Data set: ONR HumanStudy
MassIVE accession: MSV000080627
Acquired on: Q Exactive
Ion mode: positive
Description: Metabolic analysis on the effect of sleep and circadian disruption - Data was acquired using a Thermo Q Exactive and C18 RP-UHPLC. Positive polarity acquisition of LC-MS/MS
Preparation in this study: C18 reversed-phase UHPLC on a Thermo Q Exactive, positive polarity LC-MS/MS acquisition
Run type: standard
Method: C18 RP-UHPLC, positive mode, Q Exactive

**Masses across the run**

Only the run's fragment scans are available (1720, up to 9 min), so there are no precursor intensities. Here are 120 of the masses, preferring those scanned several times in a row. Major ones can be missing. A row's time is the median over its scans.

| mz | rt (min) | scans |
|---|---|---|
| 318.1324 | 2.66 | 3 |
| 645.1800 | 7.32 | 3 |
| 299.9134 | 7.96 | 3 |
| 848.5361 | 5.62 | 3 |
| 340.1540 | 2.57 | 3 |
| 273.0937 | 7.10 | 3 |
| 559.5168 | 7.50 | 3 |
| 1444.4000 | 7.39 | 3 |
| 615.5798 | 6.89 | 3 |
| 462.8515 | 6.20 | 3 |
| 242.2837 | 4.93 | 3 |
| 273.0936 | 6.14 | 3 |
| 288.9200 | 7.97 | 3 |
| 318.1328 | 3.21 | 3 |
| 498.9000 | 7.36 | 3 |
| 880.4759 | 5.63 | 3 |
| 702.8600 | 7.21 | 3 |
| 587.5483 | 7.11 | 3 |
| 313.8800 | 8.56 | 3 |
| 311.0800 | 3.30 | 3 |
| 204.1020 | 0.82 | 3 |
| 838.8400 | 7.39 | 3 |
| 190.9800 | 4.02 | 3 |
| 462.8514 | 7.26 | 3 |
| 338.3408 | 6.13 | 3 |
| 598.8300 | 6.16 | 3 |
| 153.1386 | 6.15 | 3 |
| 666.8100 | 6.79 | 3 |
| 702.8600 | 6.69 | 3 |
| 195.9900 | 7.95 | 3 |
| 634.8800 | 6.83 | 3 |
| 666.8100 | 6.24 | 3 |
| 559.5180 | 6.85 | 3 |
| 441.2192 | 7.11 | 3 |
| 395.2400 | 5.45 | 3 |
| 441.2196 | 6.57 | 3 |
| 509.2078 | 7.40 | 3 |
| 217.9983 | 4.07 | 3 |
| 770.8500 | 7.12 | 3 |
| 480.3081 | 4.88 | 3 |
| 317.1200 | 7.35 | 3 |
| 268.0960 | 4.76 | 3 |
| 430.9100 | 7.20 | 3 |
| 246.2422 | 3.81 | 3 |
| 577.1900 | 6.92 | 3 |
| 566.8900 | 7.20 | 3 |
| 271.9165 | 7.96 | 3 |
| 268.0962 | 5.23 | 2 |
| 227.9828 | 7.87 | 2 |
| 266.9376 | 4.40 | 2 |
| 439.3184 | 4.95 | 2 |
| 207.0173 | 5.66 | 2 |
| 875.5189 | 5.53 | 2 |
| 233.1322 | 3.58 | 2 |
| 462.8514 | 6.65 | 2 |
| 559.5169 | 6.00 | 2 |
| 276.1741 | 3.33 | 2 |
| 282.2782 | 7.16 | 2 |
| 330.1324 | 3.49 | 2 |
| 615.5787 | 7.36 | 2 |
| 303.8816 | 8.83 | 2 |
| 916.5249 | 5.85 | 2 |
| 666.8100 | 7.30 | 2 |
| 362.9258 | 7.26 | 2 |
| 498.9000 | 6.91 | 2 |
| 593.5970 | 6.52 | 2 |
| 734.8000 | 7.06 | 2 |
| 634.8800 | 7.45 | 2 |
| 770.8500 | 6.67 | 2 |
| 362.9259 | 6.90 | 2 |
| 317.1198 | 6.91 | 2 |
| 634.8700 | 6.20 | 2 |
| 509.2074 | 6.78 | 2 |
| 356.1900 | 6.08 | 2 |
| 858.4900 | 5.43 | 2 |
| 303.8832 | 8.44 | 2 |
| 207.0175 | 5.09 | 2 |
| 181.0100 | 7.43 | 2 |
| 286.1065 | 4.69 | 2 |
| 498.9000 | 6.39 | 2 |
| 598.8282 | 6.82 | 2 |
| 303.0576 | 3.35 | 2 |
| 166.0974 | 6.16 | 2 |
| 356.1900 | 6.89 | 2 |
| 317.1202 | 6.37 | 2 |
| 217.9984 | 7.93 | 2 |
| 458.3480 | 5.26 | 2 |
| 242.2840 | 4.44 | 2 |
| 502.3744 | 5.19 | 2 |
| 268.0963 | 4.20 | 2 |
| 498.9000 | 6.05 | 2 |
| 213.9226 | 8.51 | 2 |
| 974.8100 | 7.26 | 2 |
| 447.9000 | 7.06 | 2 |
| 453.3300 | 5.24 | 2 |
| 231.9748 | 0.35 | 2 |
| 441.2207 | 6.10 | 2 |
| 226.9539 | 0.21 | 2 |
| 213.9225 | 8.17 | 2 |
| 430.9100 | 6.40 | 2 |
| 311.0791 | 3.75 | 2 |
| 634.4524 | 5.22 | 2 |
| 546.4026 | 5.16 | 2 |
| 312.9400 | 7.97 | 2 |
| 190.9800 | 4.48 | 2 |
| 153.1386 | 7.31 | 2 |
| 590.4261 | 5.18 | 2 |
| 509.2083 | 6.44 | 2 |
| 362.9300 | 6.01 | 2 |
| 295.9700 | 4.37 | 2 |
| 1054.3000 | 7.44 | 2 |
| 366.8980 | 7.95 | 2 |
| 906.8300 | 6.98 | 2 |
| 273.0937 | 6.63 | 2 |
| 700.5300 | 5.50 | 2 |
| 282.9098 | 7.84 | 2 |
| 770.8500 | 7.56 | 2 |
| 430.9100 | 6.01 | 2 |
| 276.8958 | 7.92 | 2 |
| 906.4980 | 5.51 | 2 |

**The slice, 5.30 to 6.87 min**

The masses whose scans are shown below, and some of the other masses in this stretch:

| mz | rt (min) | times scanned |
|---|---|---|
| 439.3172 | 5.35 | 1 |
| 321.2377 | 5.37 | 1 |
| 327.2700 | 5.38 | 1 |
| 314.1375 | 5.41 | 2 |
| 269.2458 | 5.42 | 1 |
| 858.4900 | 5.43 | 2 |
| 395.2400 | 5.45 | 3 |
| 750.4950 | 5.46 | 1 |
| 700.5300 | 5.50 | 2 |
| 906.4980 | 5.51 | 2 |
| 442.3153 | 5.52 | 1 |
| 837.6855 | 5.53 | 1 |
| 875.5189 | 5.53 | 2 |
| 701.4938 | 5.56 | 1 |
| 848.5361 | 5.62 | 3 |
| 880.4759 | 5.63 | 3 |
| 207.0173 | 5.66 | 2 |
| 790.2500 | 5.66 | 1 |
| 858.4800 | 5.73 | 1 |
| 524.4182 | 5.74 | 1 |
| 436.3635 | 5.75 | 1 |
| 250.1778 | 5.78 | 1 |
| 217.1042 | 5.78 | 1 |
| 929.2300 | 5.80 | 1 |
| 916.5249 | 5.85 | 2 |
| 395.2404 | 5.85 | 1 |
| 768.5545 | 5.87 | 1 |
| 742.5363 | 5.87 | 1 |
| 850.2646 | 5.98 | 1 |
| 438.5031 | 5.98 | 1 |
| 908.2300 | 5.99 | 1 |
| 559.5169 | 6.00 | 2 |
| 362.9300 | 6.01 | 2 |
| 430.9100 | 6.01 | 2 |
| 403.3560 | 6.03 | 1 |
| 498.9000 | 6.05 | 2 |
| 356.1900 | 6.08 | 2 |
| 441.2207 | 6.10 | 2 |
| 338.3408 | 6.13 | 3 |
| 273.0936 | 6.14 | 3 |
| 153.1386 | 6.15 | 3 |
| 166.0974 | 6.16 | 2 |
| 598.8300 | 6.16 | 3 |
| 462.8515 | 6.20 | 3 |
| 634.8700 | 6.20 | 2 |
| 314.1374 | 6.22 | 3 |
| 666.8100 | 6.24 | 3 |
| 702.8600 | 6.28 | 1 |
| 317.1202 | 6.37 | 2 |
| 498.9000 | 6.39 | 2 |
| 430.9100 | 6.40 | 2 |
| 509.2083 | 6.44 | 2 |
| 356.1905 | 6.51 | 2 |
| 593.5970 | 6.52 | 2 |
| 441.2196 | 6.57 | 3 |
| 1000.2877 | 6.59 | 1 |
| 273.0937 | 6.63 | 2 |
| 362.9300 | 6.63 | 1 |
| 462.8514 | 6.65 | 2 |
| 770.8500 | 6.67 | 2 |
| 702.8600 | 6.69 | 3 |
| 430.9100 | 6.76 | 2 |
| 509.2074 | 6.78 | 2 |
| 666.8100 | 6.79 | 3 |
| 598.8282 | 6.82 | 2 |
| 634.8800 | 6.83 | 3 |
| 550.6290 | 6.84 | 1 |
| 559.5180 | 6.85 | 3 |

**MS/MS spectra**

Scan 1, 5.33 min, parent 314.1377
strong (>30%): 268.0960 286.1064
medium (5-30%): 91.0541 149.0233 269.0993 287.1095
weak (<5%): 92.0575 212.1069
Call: Likely Coumarin 314, CCOC(=O)c1cc2cc3c4c(c2oc1=O)CCCN4CCC3 (C18H19NO4, [M+H]+). Likely class: Coumarins and derivatives.
Peak formulas, by exact mass:
- m/z 91.0541 C7H7+ benzyl/tropylium
- m/z 149.0233 C8H5O3+
- m/z 268.0960 C16H14NO3+
- m/z 286.1064 C16H16NO4+
Chance of each structure for C18H19NO4 [M+H]+:
- Coumarin 314, CCOC(=O)c1cc2cc3c4c(c2oc1=O)CCCN4CCC3 (0.88)
- other (0.12)

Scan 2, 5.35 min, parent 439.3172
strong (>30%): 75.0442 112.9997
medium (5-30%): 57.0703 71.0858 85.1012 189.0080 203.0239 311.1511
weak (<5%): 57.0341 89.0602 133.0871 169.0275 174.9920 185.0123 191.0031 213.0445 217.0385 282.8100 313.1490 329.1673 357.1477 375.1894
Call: [M+H]+ of C22H47O6P; a weak lead is mLPA(O-18:0), CCCCCCCCCCCCCCCCCCOCC(O)COP(=O)(O)OC or something close to it.
Peak formulas, by exact mass:
- m/z 57.0341 C3H5O+
- m/z 57.0703 C4H9+
- m/z 71.0858 C5H11+
- m/z 75.0442 C3H7O2+
- m/z 85.1012 C6H13+
- m/z 112.9997 CH6O4P+

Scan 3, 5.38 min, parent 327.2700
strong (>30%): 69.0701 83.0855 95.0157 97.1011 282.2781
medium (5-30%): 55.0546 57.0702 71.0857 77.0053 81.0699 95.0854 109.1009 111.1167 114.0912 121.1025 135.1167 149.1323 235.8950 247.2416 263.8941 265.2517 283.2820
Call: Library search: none. No confident formula.

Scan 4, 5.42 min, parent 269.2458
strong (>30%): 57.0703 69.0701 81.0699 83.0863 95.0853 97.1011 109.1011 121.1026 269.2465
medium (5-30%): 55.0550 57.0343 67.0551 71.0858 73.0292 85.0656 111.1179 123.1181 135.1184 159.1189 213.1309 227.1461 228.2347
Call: The ion is C17H33O2+. Likely class: Fatty Acyls. A better scan would help confirm this.
Peak formulas, by exact mass:
- m/z 55.0550 C4H7+
- m/z 57.0343 C3H5O+
- m/z 57.0703 C4H9+
- m/z 67.0551 C5H7+
- m/z 69.0701 C5H9+
- m/z 71.0858 C5H11+
- m/z 73.0292 C3H5O2+
- m/z 81.0699 C6H9+
- m/z 83.0863 C6H11+
- m/z 85.0656 C5H9O+
- m/z 95.0853 C7H11+
- m/z 97.1011 C7H13+
- m/z 109.1011 C8H13+
- m/z 269.2465 C17H33O2+ (precursor)

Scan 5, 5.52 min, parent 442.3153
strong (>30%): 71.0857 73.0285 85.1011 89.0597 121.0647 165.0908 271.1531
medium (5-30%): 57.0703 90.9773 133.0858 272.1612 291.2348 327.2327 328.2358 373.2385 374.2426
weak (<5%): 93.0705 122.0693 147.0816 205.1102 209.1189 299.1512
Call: C24H44NO6+; most likely C24H40O6 as [M+NH4]+. No structure assigned.
Peak formulas, by exact mass:
- m/z 57.0703 C4H9+
- m/z 71.0857 C5H11+
- m/z 73.0285 C3H5O2+
- m/z 85.1011 C6H13+
- m/z 93.0705 C7H9+
- m/z 121.0647 C8H9O+
- m/z 165.0908 C10H13O2+
- m/z 271.1531 C14H23O5+
- m/z 327.2327 C22H31O2+

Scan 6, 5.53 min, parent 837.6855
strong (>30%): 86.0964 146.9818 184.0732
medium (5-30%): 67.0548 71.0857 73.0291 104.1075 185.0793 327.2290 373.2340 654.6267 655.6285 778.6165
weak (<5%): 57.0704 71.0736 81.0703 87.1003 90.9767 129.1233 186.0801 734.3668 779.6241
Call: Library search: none. No confident formula.

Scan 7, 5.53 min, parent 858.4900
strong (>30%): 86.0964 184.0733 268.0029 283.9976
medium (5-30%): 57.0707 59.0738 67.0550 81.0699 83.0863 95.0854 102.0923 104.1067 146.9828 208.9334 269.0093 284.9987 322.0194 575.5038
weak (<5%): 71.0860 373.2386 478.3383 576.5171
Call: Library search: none. No confident formula.

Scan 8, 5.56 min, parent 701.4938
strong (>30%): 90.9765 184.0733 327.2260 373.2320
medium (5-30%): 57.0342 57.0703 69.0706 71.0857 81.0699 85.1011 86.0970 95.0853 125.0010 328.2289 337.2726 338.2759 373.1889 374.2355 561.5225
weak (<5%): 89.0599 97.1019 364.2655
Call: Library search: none. No confident formula.

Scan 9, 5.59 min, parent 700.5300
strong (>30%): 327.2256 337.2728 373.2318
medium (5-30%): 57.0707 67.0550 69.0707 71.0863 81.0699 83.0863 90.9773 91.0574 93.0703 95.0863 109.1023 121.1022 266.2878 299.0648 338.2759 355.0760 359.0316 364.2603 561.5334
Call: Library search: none. No confident formula.

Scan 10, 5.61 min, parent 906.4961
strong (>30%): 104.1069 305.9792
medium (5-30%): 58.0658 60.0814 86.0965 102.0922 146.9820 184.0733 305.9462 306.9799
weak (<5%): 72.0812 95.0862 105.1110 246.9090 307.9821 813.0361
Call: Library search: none. No confident formula.

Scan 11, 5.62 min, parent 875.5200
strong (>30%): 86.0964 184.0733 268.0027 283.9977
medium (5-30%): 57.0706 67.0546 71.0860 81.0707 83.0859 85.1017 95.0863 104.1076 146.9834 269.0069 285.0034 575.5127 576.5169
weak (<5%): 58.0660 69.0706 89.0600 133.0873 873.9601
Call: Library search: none. No confident formula.

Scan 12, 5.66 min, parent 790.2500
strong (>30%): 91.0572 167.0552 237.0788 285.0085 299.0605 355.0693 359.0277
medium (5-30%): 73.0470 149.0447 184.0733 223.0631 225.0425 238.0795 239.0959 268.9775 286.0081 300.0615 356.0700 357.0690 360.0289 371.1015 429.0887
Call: Likely siloxane background ion.

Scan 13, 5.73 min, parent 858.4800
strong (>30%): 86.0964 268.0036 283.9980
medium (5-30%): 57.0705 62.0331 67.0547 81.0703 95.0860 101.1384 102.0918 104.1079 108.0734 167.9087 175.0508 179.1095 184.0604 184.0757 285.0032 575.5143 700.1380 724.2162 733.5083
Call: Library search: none. No confident formula.

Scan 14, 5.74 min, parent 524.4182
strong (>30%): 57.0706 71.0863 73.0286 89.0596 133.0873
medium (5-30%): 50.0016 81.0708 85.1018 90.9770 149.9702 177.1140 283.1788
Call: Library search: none. No confident formula.

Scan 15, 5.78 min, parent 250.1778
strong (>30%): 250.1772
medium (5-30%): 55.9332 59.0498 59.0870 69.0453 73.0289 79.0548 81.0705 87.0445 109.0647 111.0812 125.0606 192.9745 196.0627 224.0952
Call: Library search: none. No confident formula.

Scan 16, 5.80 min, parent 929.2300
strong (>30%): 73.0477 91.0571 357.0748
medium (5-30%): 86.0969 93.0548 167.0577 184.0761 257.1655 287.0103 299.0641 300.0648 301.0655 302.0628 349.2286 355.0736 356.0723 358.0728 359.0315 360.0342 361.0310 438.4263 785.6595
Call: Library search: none. No confident formula.

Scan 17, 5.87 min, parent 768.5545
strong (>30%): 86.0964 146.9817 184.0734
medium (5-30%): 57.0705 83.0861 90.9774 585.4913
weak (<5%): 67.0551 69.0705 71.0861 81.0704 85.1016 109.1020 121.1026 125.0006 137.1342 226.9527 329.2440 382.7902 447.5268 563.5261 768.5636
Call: The ion is C43H79NO8P+. Likely class: Glycerophospholipids.
Peak formulas, by exact mass:
- m/z 57.0705 C4H9+
- m/z 71.0861 C5H11+
- m/z 81.0704 C6H9+
- m/z 83.0861 C6H11+
- m/z 86.0964 C5H12N+
- m/z 109.1020 C8H13+
- m/z 184.0734 C5H15NO4P+

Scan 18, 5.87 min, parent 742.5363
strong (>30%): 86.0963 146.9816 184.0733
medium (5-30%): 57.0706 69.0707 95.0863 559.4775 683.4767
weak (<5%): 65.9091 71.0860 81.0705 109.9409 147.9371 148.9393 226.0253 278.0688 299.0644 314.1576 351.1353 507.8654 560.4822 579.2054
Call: C39H78NNaO8P+; most likely C39H78NO8P as [M+Na]+. No structure assigned.
Peak formulas, by exact mass:
- m/z 57.0706 C4H9+
- m/z 69.0707 C5H9+
- m/z 71.0860 C5H11+
- m/z 81.0705 C6H9+
- m/z 86.0963 C5H12N+
- m/z 95.0863 C7H11+
- m/z 146.9816 C2H5NaO4P+

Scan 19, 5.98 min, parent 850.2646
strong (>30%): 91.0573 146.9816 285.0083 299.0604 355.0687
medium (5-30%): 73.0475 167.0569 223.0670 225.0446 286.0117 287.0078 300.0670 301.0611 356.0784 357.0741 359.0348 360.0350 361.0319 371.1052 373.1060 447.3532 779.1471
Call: Likely siloxane background ion.

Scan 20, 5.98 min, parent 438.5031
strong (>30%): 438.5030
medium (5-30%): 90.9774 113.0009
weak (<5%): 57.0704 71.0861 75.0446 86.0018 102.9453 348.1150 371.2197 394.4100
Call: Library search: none. No confident formula.

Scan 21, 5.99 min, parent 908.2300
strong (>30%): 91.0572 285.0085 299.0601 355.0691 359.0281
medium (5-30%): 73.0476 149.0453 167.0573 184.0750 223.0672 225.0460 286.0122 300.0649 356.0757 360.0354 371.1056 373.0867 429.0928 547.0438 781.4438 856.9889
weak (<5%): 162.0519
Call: Likely siloxane background ion.

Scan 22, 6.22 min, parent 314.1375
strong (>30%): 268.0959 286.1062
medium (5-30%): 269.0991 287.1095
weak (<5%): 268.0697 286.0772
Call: Tentatively Coumarin 314, CCOC(=O)c1cc2cc3c4c(c2oc1=O)CCCN4CCC3 (C18H19NO4, [M+H]+).
Peak formulas, by exact mass:
- m/z 268.0959 C16H14NO3+
- m/z 286.1062 C16H16NO4+
Chance of each structure for C18H19NO4 [M+H]+:
- Coumarin 314, CCOC(=O)c1cc2cc3c4c(c2oc1=O)CCCN4CCC3 (0.63)
- other (0.37)

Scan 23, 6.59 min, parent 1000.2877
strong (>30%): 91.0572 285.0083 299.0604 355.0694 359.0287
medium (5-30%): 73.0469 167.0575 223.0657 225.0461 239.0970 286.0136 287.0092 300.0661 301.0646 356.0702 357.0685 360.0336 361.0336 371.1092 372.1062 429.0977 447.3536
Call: Likely siloxane background ion.

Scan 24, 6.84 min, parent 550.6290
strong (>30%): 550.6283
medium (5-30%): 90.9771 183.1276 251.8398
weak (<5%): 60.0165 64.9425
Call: Likely inorganic or metal-containing ion.

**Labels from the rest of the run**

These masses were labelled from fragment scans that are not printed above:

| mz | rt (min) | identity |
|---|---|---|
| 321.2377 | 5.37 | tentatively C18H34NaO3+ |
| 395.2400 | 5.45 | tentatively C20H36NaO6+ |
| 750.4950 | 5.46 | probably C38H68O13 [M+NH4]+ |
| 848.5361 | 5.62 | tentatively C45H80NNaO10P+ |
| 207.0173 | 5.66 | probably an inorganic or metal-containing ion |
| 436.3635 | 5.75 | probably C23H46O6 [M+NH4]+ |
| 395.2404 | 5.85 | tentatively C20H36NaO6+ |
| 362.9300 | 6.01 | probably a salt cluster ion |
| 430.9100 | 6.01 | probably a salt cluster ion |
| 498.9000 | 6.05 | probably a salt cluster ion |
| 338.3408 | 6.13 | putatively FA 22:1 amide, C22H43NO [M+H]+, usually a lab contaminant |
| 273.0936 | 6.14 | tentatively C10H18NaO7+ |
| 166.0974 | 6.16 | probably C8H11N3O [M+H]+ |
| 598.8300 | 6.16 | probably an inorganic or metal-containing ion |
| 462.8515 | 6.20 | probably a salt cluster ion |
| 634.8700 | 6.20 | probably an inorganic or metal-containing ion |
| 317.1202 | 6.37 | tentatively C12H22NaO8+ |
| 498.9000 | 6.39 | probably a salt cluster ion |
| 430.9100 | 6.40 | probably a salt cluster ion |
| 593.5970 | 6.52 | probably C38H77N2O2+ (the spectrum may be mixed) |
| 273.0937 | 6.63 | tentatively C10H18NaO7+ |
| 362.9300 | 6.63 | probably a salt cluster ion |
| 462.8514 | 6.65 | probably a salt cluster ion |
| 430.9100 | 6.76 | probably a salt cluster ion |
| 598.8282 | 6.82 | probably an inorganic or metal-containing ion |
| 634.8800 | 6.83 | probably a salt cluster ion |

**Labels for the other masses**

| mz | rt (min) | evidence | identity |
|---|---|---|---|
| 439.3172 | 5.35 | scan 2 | tentatively mLPA(O-18:0) or an isomer, C22H47O6P [M+H]+ |
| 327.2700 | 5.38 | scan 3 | no label |
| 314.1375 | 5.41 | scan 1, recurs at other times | likely Coumarin 314, C18H19NO4 [M+H]+, usually a lab contaminant (perhaps background, or a peak's tail) |
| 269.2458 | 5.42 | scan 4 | probably C17H33O2+ |
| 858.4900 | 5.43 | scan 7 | no label |
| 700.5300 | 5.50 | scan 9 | no label |
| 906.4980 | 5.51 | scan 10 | no label |
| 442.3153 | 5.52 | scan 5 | probably C24H40O6 [M+NH4]+, in a PEG-type series, so probably a contaminant |
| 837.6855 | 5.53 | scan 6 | no label |
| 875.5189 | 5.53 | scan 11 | no label |
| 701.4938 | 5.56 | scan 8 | no label |
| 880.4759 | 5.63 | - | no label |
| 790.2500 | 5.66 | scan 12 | probably a siloxane background ion |
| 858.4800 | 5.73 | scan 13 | no label |
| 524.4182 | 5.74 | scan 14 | no label |
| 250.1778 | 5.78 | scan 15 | no label |
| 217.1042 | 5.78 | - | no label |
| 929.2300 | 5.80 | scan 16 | no label |
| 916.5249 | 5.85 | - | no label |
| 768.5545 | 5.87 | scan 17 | C43H79NO8P+ |
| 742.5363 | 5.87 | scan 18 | probably C39H78NO8P [M+Na]+ |
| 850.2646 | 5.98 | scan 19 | probably a siloxane background ion |
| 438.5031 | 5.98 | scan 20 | no label |
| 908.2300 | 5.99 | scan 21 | probably a siloxane background ion |
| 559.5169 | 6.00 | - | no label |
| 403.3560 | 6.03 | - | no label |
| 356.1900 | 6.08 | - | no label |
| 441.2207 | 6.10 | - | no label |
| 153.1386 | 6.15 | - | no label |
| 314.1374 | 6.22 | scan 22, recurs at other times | tentatively Coumarin 314, C18H19NO4 [M+H]+, usually a lab contaminant (perhaps background, or a peak's tail) |
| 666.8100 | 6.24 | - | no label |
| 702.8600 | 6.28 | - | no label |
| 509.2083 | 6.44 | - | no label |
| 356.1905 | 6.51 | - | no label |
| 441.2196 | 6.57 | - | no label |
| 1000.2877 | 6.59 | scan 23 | probably a siloxane background ion |
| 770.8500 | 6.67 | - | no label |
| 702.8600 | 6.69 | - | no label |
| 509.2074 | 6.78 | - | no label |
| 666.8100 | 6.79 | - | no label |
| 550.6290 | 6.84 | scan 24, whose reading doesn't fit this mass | no label |
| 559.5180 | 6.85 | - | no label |